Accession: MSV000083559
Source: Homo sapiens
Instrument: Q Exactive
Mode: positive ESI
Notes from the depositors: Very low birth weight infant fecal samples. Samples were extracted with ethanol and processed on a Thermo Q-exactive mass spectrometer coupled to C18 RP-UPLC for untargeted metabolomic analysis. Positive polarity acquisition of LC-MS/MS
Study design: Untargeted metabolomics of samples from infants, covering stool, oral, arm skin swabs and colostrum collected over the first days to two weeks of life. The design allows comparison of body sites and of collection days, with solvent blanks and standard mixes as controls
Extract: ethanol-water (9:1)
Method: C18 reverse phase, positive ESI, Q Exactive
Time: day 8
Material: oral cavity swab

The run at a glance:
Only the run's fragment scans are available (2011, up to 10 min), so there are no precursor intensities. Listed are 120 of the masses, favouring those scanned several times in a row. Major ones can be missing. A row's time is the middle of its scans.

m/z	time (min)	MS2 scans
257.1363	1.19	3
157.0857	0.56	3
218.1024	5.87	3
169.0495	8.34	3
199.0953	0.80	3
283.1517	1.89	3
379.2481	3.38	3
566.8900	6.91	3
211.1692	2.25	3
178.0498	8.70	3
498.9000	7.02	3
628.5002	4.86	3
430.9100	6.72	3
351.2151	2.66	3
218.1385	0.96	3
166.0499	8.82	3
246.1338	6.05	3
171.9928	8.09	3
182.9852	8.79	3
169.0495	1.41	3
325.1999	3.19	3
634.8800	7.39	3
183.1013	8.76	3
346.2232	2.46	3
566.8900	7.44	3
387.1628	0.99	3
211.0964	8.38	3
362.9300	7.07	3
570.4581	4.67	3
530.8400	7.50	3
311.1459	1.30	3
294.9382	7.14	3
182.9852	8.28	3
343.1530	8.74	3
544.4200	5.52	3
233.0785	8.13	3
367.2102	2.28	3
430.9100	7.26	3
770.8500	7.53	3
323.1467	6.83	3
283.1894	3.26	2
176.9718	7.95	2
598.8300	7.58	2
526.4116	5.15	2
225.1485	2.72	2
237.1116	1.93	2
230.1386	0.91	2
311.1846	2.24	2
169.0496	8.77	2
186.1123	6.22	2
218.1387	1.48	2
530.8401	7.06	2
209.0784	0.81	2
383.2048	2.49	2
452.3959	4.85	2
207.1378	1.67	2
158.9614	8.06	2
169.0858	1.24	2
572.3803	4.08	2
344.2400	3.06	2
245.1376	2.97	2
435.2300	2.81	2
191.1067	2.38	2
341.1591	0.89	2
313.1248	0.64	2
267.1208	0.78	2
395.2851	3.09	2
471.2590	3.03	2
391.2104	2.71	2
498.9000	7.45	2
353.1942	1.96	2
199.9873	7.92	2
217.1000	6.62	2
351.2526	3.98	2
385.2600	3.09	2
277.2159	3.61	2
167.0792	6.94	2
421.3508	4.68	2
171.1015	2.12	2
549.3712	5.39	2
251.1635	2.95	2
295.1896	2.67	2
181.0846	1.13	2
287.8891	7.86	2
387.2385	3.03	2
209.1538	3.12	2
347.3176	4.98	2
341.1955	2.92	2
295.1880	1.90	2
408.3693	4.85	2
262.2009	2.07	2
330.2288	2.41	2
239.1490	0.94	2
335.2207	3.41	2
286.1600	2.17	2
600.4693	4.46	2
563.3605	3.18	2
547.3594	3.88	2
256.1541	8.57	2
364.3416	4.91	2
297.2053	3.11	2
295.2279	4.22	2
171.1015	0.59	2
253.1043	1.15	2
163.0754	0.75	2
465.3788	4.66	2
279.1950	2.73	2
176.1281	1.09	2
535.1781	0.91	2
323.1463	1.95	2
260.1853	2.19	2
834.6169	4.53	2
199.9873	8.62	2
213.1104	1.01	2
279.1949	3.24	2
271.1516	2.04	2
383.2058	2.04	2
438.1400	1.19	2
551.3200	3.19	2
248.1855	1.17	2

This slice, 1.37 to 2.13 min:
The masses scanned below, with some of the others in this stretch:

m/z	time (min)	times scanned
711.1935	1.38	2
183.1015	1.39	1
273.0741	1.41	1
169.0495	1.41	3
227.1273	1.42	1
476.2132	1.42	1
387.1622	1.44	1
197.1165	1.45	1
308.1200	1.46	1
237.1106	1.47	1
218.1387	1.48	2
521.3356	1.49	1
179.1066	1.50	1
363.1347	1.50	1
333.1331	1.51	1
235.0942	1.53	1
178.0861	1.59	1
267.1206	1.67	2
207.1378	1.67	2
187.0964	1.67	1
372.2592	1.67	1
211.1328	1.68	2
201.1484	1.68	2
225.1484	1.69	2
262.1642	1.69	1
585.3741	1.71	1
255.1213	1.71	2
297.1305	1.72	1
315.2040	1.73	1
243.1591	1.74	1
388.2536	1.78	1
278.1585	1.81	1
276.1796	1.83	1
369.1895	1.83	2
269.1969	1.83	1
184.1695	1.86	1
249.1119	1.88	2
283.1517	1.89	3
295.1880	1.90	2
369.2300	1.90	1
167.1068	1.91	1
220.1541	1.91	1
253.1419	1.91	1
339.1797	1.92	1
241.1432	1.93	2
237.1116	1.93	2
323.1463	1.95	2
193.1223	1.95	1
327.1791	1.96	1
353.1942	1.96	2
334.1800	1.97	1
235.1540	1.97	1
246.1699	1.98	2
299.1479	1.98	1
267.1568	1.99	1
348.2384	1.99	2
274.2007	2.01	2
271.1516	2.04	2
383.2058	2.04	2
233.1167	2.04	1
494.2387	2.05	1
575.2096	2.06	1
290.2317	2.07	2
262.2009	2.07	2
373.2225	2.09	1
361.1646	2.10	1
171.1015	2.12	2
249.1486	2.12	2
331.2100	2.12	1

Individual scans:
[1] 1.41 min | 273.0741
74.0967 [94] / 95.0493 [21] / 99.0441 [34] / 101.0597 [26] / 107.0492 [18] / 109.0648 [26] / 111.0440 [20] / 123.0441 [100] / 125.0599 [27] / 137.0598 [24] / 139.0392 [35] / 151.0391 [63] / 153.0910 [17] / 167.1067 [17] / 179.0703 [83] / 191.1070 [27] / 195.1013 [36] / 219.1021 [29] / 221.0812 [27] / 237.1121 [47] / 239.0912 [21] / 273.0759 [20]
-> Tentative composition C15H13O5+. This scan alone may not settle the call.

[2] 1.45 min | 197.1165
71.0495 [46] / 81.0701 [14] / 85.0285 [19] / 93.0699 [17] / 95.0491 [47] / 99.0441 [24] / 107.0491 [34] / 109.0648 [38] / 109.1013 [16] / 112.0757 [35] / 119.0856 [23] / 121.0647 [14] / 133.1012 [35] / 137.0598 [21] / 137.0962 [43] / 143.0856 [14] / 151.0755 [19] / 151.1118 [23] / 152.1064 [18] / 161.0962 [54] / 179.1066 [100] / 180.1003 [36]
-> Ion C11H17O3+, likely [M+H]+ of C11H16O3; structure open. Confidence 0.86.
Peak formulas, by exact mass: 179.1066: C11H15O2+ loss of H2O; 161.0962: C11H13O+ loss of 2 H2O; 151.1118: C10H15O+ loss of CH2O2; 151.0755: C9H11O2+ loss of C2H6O; 143.0856: C11H11+ loss of 3 H2O; 137.0962: C9H13O+ loss of C2H4O2; 137.0598: C8H9O2+ loss of C3H8O; 121.0647: C8H9O+ loss of C3H8O2; 119.0856: C9H11+ loss of C2H6O3; 109.1013: C8H13+ loss of C3H4O3; 109.0648: C7H9O+ loss of C4H8O2; 107.0491: C7H7O+ loss of C4H10O2; 99.0441: C5H7O2+ loss of C6H10O; 95.0491: C6H7O+ loss of C5H10O2; 93.0699: C7H9+ loss of C4H8O3; 85.0285: C4H5O2+ loss of C7H12O; 81.0701: C6H9+ loss of C5H8O3; 71.0495: C4H7O+ loss of C7H10O2

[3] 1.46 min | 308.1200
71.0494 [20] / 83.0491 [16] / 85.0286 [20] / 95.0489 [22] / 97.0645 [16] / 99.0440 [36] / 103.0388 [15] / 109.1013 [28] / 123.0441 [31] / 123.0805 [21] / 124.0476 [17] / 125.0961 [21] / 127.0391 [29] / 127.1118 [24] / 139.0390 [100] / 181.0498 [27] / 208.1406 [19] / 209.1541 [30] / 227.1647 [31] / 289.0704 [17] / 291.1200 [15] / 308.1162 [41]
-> Fragments with one fitting formula: 127.0391 C6H7O3+, 103.0388 C4H7O3+, 85.0286 C4H5O2+, 71.0494 C4H7O+.

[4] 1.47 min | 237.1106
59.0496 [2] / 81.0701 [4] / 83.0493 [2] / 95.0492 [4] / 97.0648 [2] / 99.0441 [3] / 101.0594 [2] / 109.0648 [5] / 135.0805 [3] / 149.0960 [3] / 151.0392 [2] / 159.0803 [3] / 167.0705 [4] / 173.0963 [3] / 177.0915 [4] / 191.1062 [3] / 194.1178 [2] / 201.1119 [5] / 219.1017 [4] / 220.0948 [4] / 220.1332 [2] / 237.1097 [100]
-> Ion C11H18NaO4+, likely [M+Na]+ of C11H18O4; structure open. This scan alone may not settle the call. Confidence 0.72.
Peak formulas, by exact mass: 237.1097: C11H18NaO4+ precursor; 201.1119: C10H17O4+ loss of CHNa; 177.0915: C11H13O2+; 167.0705: C9H11O3+; 159.0803: C11H11O+; 109.0648: C7H9O+ loss of C4H9NaO3; 101.0594: C5H9O2+ loss of C6H9NaO2; 99.0441: C5H7O2+ loss of C6H11NaO2; 97.0648: C6H9O+ loss of C5H9NaO3; 95.0492: C6H7O+ loss of C5H11NaO3; 83.0493: C5H7O+ loss of C6H11NaO3; 81.0701: C6H9+ loss of C5H9NaO4; 59.0496: C3H7O+ loss of C8H11NaO3

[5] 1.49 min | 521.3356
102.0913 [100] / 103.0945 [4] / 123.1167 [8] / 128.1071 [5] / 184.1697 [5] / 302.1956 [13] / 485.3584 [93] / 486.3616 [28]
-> Precursor loses HCl to 485.3584. Fragments with one fitting formula: 128.1071 C7H14NO+, 123.1167 C9H15+.

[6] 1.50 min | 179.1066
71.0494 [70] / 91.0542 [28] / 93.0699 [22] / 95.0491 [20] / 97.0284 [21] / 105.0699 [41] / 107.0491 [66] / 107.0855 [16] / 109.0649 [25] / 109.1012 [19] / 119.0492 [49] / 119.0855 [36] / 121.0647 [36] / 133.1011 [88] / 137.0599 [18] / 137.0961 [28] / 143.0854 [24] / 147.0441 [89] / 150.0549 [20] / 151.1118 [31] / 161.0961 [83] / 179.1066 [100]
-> The ion is C11H15O2+. Confidence 1.00.
Peak formulas, by exact mass: 179.1066: C11H15O2+ precursor; 161.0961: C11H13O+ loss of H2O; 151.1118: C10H15O+ loss of CO; 143.0854: C11H11+ loss of 2 H2O; 137.0961: C9H13O+ loss of C2H2O; 137.0599: C8H9O2+ loss of C3H6; 121.0647: C8H9O+ loss of C3H6O; 119.0855: C9H11+ loss of C2H4O2; 119.0492: C8H7O+ loss of C3H8O; 109.1012: C8H13+ loss of C3H2O2; 109.0649: C7H9O+ loss of C4H6O; 107.0855: C8H11+ loss of C3H4O2; 107.0491: C7H7O+ loss of C4H8O; 105.0699: C8H9+ loss of C3H6O2; 97.0284: C5H5O2+ loss of C6H10; 95.0491: C6H7O+ loss of C5H8O; 93.0699: C7H9+ loss of C4H6O2; 91.0542: C7H7+ loss of C4H8O2; 71.0494: C4H7O+ loss of C7H8O

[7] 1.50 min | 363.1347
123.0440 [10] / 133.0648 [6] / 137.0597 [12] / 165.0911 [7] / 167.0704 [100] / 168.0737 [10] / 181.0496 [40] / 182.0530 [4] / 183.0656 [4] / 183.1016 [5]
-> Tentative composition C18H20FN2O5+. Confidence 0.51. Class: Benzene and substituted derivatives.
Peak formulas, by exact mass: 183.1016: C10H15O3+ loss of C8H5FN2O2; 181.0496: C9H9O4+ loss of C9H11FN2O; 167.0704: C9H11O3+ loss of C9H9FN2O2; 165.0911: C10H13O2+ loss of C8H7FN2O3; 137.0597: C8H9O2+; 133.0648: C9H9O+; 123.0440: C7H7O2+

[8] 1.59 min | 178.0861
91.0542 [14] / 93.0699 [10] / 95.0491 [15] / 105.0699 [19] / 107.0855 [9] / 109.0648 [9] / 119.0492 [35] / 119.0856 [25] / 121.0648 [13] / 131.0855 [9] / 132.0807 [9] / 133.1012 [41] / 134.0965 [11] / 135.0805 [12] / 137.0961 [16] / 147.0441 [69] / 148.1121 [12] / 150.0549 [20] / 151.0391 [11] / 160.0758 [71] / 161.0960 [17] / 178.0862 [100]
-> Ion C10H12NO2+, likely [M+H]+ of C10H11NO2; structure open. Confidence 0.86.
Peak formulas, by exact mass: 178.0862: C10H12NO2+ precursor; 160.0758: C10H10NO+ loss of H2O; 150.0549: C8H8NO2+ loss of C2H4; 147.0441: C9H7O2+ loss of CH5N; 134.0965: C9H12N+ loss of CO2; 132.0807: C9H10N+ loss of CH2O2; 121.0648: C8H9O+ loss of C2H3NO; 119.0856: C9H11+ loss of CHNO2; 119.0492: C8H7O+ loss of C2H5NO; 109.0648: C7H9O+ loss of C3H3NO; 107.0855: C8H11+ loss of C2HNO2; 105.0699: C8H9+ loss of C2H3NO2; 95.0491: C6H7O+ loss of C4H5NO; 93.0699: C7H9+ loss of C3H3NO2; 91.0542: C7H7+ loss of C3H5NO2

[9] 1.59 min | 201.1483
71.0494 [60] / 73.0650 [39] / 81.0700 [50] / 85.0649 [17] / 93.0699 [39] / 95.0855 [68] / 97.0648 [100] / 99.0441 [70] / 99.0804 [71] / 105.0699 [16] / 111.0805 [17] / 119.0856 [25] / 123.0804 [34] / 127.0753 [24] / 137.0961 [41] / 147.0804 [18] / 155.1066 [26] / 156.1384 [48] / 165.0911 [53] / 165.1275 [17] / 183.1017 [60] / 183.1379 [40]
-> Ion C11H21O3+, likely [M+H]+ of C11H20O3; structure open. Confidence 0.86.
Peak formulas, by exact mass: 183.1379: C11H19O2+ loss of H2O; 165.1275: C11H17O+ loss of 2 H2O; 155.1066: C9H15O2+ loss of C2H6O; 137.0961: C9H13O+; 127.0753: C7H11O2+ loss of C4H10O; 119.0856: C9H11+; 111.0805: C7H11O+ loss of C4H10O2; 105.0699: C8H9+; 99.0804: C6H11O+ loss of C5H10O2; 99.0441: C5H7O2+ loss of C6H14O; 97.0648: C6H9O+ loss of C5H12O2; 95.0855: C7H11+ loss of C4H10O3; 93.0699: C7H9+; 85.0649: C5H9O+ loss of C6H12O2; 81.0700: C6H9+ loss of C5H12O3; 73.0650: C4H9O+ loss of C7H12O2; 71.0494: C4H7O+ loss of C7H14O2

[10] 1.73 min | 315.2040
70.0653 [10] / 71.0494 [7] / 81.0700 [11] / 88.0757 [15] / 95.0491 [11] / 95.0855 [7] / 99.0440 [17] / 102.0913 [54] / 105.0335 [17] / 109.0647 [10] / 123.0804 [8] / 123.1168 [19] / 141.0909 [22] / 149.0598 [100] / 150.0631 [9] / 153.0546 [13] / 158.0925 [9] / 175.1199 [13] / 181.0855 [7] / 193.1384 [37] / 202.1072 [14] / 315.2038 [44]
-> Tentative composition C14H27N4O4+. This scan alone may not settle the call. Confidence 0.56.
Peak formulas, by exact mass: 315.2038: C14H27N4O4+ precursor; 202.1072: C9H16NO4+ loss of C5H11N3; 181.0855: C10H13O3+ loss of C4H14N4O; 158.0925: C6H12N3O2+ loss of C8H15NO2; 153.0546: C8H9O3+ loss of C6H18N4O; 149.0598: C9H9O2+; 141.0909: C8H13O2+ loss of C6H14N4O2; 123.1168: C9H15+ loss of C5H12N4O4; 109.0647: C7H9O+; 105.0335: C7H5O+; 102.0913: C5H12NO+; 99.0440: C5H7O2+; 95.0855: C7H11+; 95.0491: C6H7O+; 88.0757: C4H10NO+; 81.0700: C6H9+; 71.0494: C4H7O+; 70.0653: C4H8N+

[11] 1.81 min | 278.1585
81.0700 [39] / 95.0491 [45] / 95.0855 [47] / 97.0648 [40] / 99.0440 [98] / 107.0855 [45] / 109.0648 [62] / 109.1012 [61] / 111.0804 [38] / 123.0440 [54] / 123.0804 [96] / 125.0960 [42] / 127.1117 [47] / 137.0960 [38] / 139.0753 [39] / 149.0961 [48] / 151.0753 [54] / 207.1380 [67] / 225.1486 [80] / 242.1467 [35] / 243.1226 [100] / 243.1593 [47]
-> Ion C12H24NO6+, likely [M+NH4]+ of C12H20O6; structure open. This scan alone may not settle the call. Confidence 0.78.
Peak formulas, by exact mass: 243.1226: C12H19O5+ loss of H2O + NH3; 151.0753: C9H11O2+; 139.0753: C8H11O2+; 137.0960: C9H13O+; 127.1117: C8H15O+ loss of C4H9NO5; 123.0440: C7H7O2+; 111.0804: C7H11O+ loss of C5H13NO5; 109.1012: C8H13+ loss of C4H11NO6; 109.0648: C7H9O+; 107.0855: C8H11+; 99.0440: C5H7O2+ loss of C7H17NO4; 97.0648: C6H9O+ loss of C6H15NO5; 95.0855: C7H11+ loss of C5H13NO6; 95.0491: C6H7O+; 81.0700: C6H9+ loss of C6H15NO6

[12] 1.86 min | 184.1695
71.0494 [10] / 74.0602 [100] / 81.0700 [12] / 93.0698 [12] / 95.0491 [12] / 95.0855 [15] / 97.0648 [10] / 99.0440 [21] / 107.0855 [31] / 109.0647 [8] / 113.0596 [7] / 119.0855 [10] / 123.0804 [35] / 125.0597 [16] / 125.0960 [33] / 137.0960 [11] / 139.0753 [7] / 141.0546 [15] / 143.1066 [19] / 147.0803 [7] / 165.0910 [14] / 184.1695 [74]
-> Ion C11H22NO+, likely [M+H]+ of C11H21NO; structure open. Confidence 0.89.
Peak formulas, by exact mass: 184.1695: C11H22NO+ precursor; 107.0855: C8H11+; 97.0648: C6H9O+ loss of C5H13N; 95.0855: C7H11+ loss of C4H11NO; 95.0491: C6H7O+; 93.0698: C7H9+; 81.0700: C6H9+ loss of C5H13NO; 74.0602: C3H8NO+ loss of C8H14; 71.0494: C4H7O+ loss of C7H15N

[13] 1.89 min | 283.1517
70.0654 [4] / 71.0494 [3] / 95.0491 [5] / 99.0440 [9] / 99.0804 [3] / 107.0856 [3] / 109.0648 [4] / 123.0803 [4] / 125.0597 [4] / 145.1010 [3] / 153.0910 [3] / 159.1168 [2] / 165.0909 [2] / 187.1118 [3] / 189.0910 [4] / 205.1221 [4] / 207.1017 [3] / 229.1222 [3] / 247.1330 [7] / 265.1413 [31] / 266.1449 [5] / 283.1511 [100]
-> Precursor loses H2O to 265.1413. Fragments with one fitting formula: 159.1168 C12H15+, 145.1010 C11H13+, 107.0856 C8H11+, 71.0494 C4H7O+, 70.0654 C4H8N+.

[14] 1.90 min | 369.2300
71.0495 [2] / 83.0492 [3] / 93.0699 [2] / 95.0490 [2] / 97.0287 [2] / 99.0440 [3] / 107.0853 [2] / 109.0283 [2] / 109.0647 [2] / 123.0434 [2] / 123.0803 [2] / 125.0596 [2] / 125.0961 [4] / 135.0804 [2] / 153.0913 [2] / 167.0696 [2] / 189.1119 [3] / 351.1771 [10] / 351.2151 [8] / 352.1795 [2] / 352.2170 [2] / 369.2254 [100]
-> Fragments with one fitting formula: 107.0853 C8H11+, 97.0287 C5H5O2+, 93.0699 C7H9+, 83.0492 C5H7O+, 71.0495 C4H7O+.

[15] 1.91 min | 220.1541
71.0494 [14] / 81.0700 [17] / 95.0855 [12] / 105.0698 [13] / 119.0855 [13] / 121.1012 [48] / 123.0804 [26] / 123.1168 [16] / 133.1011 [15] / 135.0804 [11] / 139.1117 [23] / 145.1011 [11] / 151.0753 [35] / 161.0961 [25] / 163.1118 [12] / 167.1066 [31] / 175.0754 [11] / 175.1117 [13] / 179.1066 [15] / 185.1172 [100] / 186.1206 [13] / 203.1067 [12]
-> The ion is C10H22NO4+. This scan alone may not settle the call. Confidence 0.92.
Peak formulas, by exact mass: 185.1172: C10H17O3+ loss of H2O + NH3; 167.1066: C10H15O2+ loss of 2 H2O + NH3; 139.1117: C9H15O+; 123.1168: C9H15+; 119.0855: C9H11+; 105.0698: C8H9+; 95.0855: C7H11+; 81.0700: C6H9+; 71.0494: C4H7O+ loss of C6H15NO3

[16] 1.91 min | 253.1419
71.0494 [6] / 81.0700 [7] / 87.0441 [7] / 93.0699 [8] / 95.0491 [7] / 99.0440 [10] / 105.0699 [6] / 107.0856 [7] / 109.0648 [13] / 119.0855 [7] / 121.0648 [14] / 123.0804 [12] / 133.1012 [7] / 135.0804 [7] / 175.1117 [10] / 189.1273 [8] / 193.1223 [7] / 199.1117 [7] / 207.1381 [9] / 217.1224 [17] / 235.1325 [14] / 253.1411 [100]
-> Precursor loses H2O to 235.1325, CH2O2 + H2O to 189.1273. Fragments with one fitting formula: 119.0855 C9H11+, 107.0856 C8H11+, 105.0699 C8H9+, 93.0699 C7H9+, 87.0441 C4H7O2+, 81.0700 C6H9+, 71.0494 C4H7O+.

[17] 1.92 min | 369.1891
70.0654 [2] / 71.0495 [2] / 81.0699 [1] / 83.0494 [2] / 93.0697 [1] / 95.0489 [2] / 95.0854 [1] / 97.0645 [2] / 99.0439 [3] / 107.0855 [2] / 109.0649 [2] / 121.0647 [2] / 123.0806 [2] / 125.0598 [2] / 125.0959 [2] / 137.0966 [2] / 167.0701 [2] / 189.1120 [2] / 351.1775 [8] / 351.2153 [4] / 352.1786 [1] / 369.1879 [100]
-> Precursor loses H2O to 351.1775. Fragments with one fitting formula: 137.0966 C9H13O+, 109.0649 C7H9O+, 107.0855 C8H11+, 95.0854 C7H11+, 93.0697 C7H9+, 83.0494 C5H7O+, 81.0699 C6H9+, 71.0495 C4H7O+, 70.0654 C4H8N+. Possible markers: 70.0654 (proline immonium).

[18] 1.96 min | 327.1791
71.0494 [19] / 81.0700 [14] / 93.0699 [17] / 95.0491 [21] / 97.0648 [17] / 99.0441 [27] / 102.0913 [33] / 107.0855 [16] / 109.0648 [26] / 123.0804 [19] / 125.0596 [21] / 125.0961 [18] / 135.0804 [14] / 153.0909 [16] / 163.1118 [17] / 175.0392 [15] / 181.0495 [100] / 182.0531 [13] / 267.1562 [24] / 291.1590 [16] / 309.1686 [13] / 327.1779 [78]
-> Tentative composition C17H27O6+. Another ion of the same compound would help confirm this. Confidence 0.72.
Peak formulas, by exact mass: 327.1779: C17H27O6+ precursor; 309.1686: C17H25O5+ loss of H2O; 291.1590: C17H23O4+ loss of 2 H2O; 181.0495: C9H9O4+ loss of C8H18O2; 175.0392: C10H7O3+; 163.1118: C11H15O+ loss of C6H12O5; 153.0909: C9H13O2+ loss of C8H14O4; 125.0596: C7H9O2+; 109.0648: C7H9O+; 107.0855: C8H11+; 99.0441: C5H7O2+; 97.0648: C6H9O+; 95.0491: C6H7O+; 93.0699: C7H9+; 81.0700: C6H9+; 71.0494: C4H7O+

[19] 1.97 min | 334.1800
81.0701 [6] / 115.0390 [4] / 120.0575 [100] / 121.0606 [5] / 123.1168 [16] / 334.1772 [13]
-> Tentative composition C16H29ClNO4+. This scan alone may not settle the call. Confidence 0.56.
Peak formulas, by exact mass: 334.1772: C16H29ClNO4+ precursor; 123.1168: C9H15+; 120.0575: C5H11ClN+; 115.0390: C5H7O3+; 81.0701: C6H9+

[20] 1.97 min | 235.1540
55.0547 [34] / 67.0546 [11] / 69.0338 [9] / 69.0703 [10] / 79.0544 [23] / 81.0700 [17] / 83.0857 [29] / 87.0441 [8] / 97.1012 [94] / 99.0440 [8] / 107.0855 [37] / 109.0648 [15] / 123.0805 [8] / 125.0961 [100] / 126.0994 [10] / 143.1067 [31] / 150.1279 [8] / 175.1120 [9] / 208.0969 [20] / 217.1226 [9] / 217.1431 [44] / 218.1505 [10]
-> A weak lead: MG 8:0;O, C11H22O5, [M+H]+. Confidence 0.75.
Peak formulas, by exact mass: 217.1431: C11H21O4+ loss of H2O; 143.1067: C8H15O2+ loss of C3H8O3; 109.0648: C7H9O+; 107.0855: C8H11+; 99.0440: C5H7O2+; 97.1012: C7H13+ loss of C4H10O5; 87.0441: C4H7O2+ loss of C7H16O3; 83.0857: C6H11+ loss of C5H12O5; 81.0700: C6H9+; 79.0544: C6H7+; 69.0703: C5H9+ loss of C6H14O5; 69.0338: C4H5O+; 67.0546: C5H7+; 55.0547: C4H7+ loss of C7H16O5

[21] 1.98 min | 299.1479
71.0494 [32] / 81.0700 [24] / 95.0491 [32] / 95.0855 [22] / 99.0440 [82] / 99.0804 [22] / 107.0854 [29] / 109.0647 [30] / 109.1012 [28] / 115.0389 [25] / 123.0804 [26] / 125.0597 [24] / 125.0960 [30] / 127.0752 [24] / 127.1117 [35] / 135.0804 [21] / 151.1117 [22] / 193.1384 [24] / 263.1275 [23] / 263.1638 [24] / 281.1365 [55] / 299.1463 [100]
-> Precursor loses H2O to 281.1365, 2 H2O to 263.1275. Fragments with one fitting formula: 115.0389 C5H7O3+, 109.1012 C8H13+, 107.0854 C8H11+, 95.0855 C7H11+, 81.0700 C6H9+, 71.0494 C4H7O+.

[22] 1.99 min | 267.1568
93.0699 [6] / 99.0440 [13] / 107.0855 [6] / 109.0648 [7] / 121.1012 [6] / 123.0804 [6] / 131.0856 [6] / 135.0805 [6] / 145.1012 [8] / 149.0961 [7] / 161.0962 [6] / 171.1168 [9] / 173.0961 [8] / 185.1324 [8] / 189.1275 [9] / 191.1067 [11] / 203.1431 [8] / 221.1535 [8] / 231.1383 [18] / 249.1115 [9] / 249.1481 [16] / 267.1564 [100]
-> Tentative composition C13H24NaO4+. This scan alone may not settle the call. Confidence 0.81.
Peak formulas, by exact mass: 267.1564: C13H24NaO4+ precursor; 189.1275: C13H17O+; 171.1168: C13H15+; 161.0962: C11H13O+; 145.1012: C11H13+; 131.0856: C10H11+; 109.0648: C7H9O+; 107.0855: C8H11+; 99.0440: C5H7O2+ loss of C8H17NaO2; 93.0699: C7H9+

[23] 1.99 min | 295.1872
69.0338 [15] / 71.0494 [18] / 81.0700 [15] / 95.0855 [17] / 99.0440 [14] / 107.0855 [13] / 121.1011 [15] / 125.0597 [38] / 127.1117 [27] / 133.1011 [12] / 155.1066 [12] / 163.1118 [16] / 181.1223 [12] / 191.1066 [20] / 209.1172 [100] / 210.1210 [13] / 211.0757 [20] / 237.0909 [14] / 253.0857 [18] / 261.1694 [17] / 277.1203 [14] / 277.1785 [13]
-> Fragments with one fitting formula: 95.0855 C7H11+, 81.0700 C6H9+, 71.0494 C4H7O+, 69.0338 C4H5O+. Formula candidates: C12H27N2O6+, score 0.42.

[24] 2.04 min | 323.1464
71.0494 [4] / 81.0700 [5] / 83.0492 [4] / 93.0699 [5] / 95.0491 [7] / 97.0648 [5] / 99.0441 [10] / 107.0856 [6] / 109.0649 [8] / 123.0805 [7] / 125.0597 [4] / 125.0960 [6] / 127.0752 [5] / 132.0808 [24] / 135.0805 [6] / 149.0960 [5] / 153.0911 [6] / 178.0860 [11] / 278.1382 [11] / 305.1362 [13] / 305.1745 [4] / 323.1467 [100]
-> Tentative composition C15H24NaO6+. Confidence 0.64.
Peak formulas, by exact mass: 323.1467: C15H24NaO6+ precursor; 305.1362: C15H22NaO5+ loss of H2O; 153.0911: C9H13O2+ loss of C6H11NaO4; 127.0752: C7H11O2+ loss of C8H13NaO4; 125.0597: C7H9O2+ loss of C8H15NaO4; 109.0649: C7H9O+; 107.0856: C8H11+; 99.0441: C5H7O2+; 97.0648: C6H9O+; 95.0491: C6H7O+; 93.0699: C7H9+; 83.0492: C5H7O+; 81.0700: C6H9+; 71.0494: C4H7O+

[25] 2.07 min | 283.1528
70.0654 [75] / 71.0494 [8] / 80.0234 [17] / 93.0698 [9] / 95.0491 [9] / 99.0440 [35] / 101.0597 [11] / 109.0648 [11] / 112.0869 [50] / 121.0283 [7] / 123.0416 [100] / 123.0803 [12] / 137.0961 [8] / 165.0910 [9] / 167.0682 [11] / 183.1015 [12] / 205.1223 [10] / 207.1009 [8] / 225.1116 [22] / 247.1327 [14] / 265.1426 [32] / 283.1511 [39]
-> Precursor loses H2O to 265.1426, 2 H2O to 247.1327. Fragments with one fitting formula: 93.0698 C7H9+, 80.0234 C3H2N3+, 71.0494 C4H7O+, 70.0654 C4H8N+. Possible markers: 70.0654 (proline immonium).

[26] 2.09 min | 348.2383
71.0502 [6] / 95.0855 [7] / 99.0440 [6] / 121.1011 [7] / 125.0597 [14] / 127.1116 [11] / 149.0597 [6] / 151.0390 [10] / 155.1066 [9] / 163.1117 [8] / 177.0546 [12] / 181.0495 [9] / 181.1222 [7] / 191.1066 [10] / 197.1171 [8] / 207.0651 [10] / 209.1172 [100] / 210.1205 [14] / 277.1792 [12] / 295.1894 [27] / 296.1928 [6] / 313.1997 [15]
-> Ion C17H34NO6+, likely [M+NH4]+ of C17H30O6; structure open. Much of the strong signal is not assigned to this ion.

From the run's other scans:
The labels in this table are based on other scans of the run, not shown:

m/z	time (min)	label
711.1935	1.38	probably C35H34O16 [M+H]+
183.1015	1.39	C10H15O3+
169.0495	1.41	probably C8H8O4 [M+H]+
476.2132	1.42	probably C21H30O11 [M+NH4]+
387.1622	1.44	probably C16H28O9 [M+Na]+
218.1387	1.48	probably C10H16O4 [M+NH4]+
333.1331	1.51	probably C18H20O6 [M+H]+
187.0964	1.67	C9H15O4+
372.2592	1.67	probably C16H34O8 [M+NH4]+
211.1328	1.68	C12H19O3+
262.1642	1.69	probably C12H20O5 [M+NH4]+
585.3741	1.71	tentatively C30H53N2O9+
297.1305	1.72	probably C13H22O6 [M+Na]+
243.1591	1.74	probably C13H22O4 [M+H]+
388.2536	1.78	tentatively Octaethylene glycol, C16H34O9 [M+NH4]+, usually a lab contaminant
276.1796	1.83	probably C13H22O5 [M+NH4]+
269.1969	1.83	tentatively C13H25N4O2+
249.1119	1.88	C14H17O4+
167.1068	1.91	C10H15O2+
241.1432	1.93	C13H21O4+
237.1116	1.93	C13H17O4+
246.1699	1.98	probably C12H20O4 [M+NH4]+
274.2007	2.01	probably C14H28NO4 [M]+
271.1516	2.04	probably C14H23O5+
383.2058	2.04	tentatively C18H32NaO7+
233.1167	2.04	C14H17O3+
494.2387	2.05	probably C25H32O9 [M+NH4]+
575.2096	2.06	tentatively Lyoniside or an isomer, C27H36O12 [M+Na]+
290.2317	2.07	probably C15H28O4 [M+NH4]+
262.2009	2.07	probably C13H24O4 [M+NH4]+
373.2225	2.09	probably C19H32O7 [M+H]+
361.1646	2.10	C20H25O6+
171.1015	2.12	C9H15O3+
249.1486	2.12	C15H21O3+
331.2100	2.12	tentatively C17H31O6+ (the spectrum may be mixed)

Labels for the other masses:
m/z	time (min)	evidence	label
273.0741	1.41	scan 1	tentatively C15H13O5+
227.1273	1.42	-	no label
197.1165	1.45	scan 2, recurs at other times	probably C11H16O3 [M+H]+ (perhaps background, or a peak's tail)
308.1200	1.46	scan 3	no label
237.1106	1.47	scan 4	probably C11H18O4 [M+Na]+
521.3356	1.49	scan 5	no label
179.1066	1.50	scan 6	C11H15O2+
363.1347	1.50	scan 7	tentatively C18H20FN2O5+
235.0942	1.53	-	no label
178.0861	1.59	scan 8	probably C10H11NO2 [M+H]+
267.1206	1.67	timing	probably [M+Na]+ of the molecule that gives 262.1642 (C12H20O5)
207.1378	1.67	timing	probably [M+H-2H2O]+ of the molecule that gives 243.1591 (C13H22O4)
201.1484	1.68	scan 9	probably C11H20O3 [M+H]+
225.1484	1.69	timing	probably [M+H-H2O]+ of the molecule that gives 243.1591 (C13H22O4)
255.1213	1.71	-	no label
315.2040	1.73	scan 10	tentatively C14H27N4O4+
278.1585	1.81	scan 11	probably C12H20O6 [M+NH4]+
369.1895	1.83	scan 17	no label
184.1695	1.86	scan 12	probably C11H21NO [M+H]+
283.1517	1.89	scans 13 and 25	no label
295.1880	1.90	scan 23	no label
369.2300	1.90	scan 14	no label
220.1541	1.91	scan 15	probably C10H22NO4+
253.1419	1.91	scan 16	no label
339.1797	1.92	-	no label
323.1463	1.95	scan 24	tentatively C15H24NaO6+
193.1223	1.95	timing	probably [M+H-2H2O]+ of the molecule that gives 246.1699 (C12H20O4)
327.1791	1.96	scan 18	tentatively C17H27O6+
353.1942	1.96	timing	probably [M+Na]+ of the molecule that gives 348.2384 (C17H30O6)
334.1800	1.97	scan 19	tentatively C16H29ClNO4+
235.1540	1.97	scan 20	tentatively MG 8:0;O, C11H22O5 [M+H]+
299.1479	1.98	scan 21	no label
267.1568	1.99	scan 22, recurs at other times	tentatively C13H24NaO4+ (perhaps background, or a peak's tail)
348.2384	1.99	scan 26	probably C17H30O6 [M+NH4]+ (the spectrum may be mixed)

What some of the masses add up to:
- At 1.69 min, 2 masses probably come from one molecule, C12H20O5: 262.1642 [M+NH4]+ and 267.1206 [M+Na]+.
- At 1.74 min, 3 masses probably come from one molecule, C13H22O4: 243.1591 [M+H]+, 225.1484 [M+H-H2O]+ and 207.1378 [M+H-2H2O]+.
- At 1.98 min, 2 masses probably come from one molecule, C12H20O4: 246.1699 [M+NH4]+ and 193.1223 [M+H-2H2O]+.
- At 1.99 min, 2 masses probably come from one molecule, C17H30O6: 348.2384 [M+NH4]+ and 353.1942 [M+Na]+.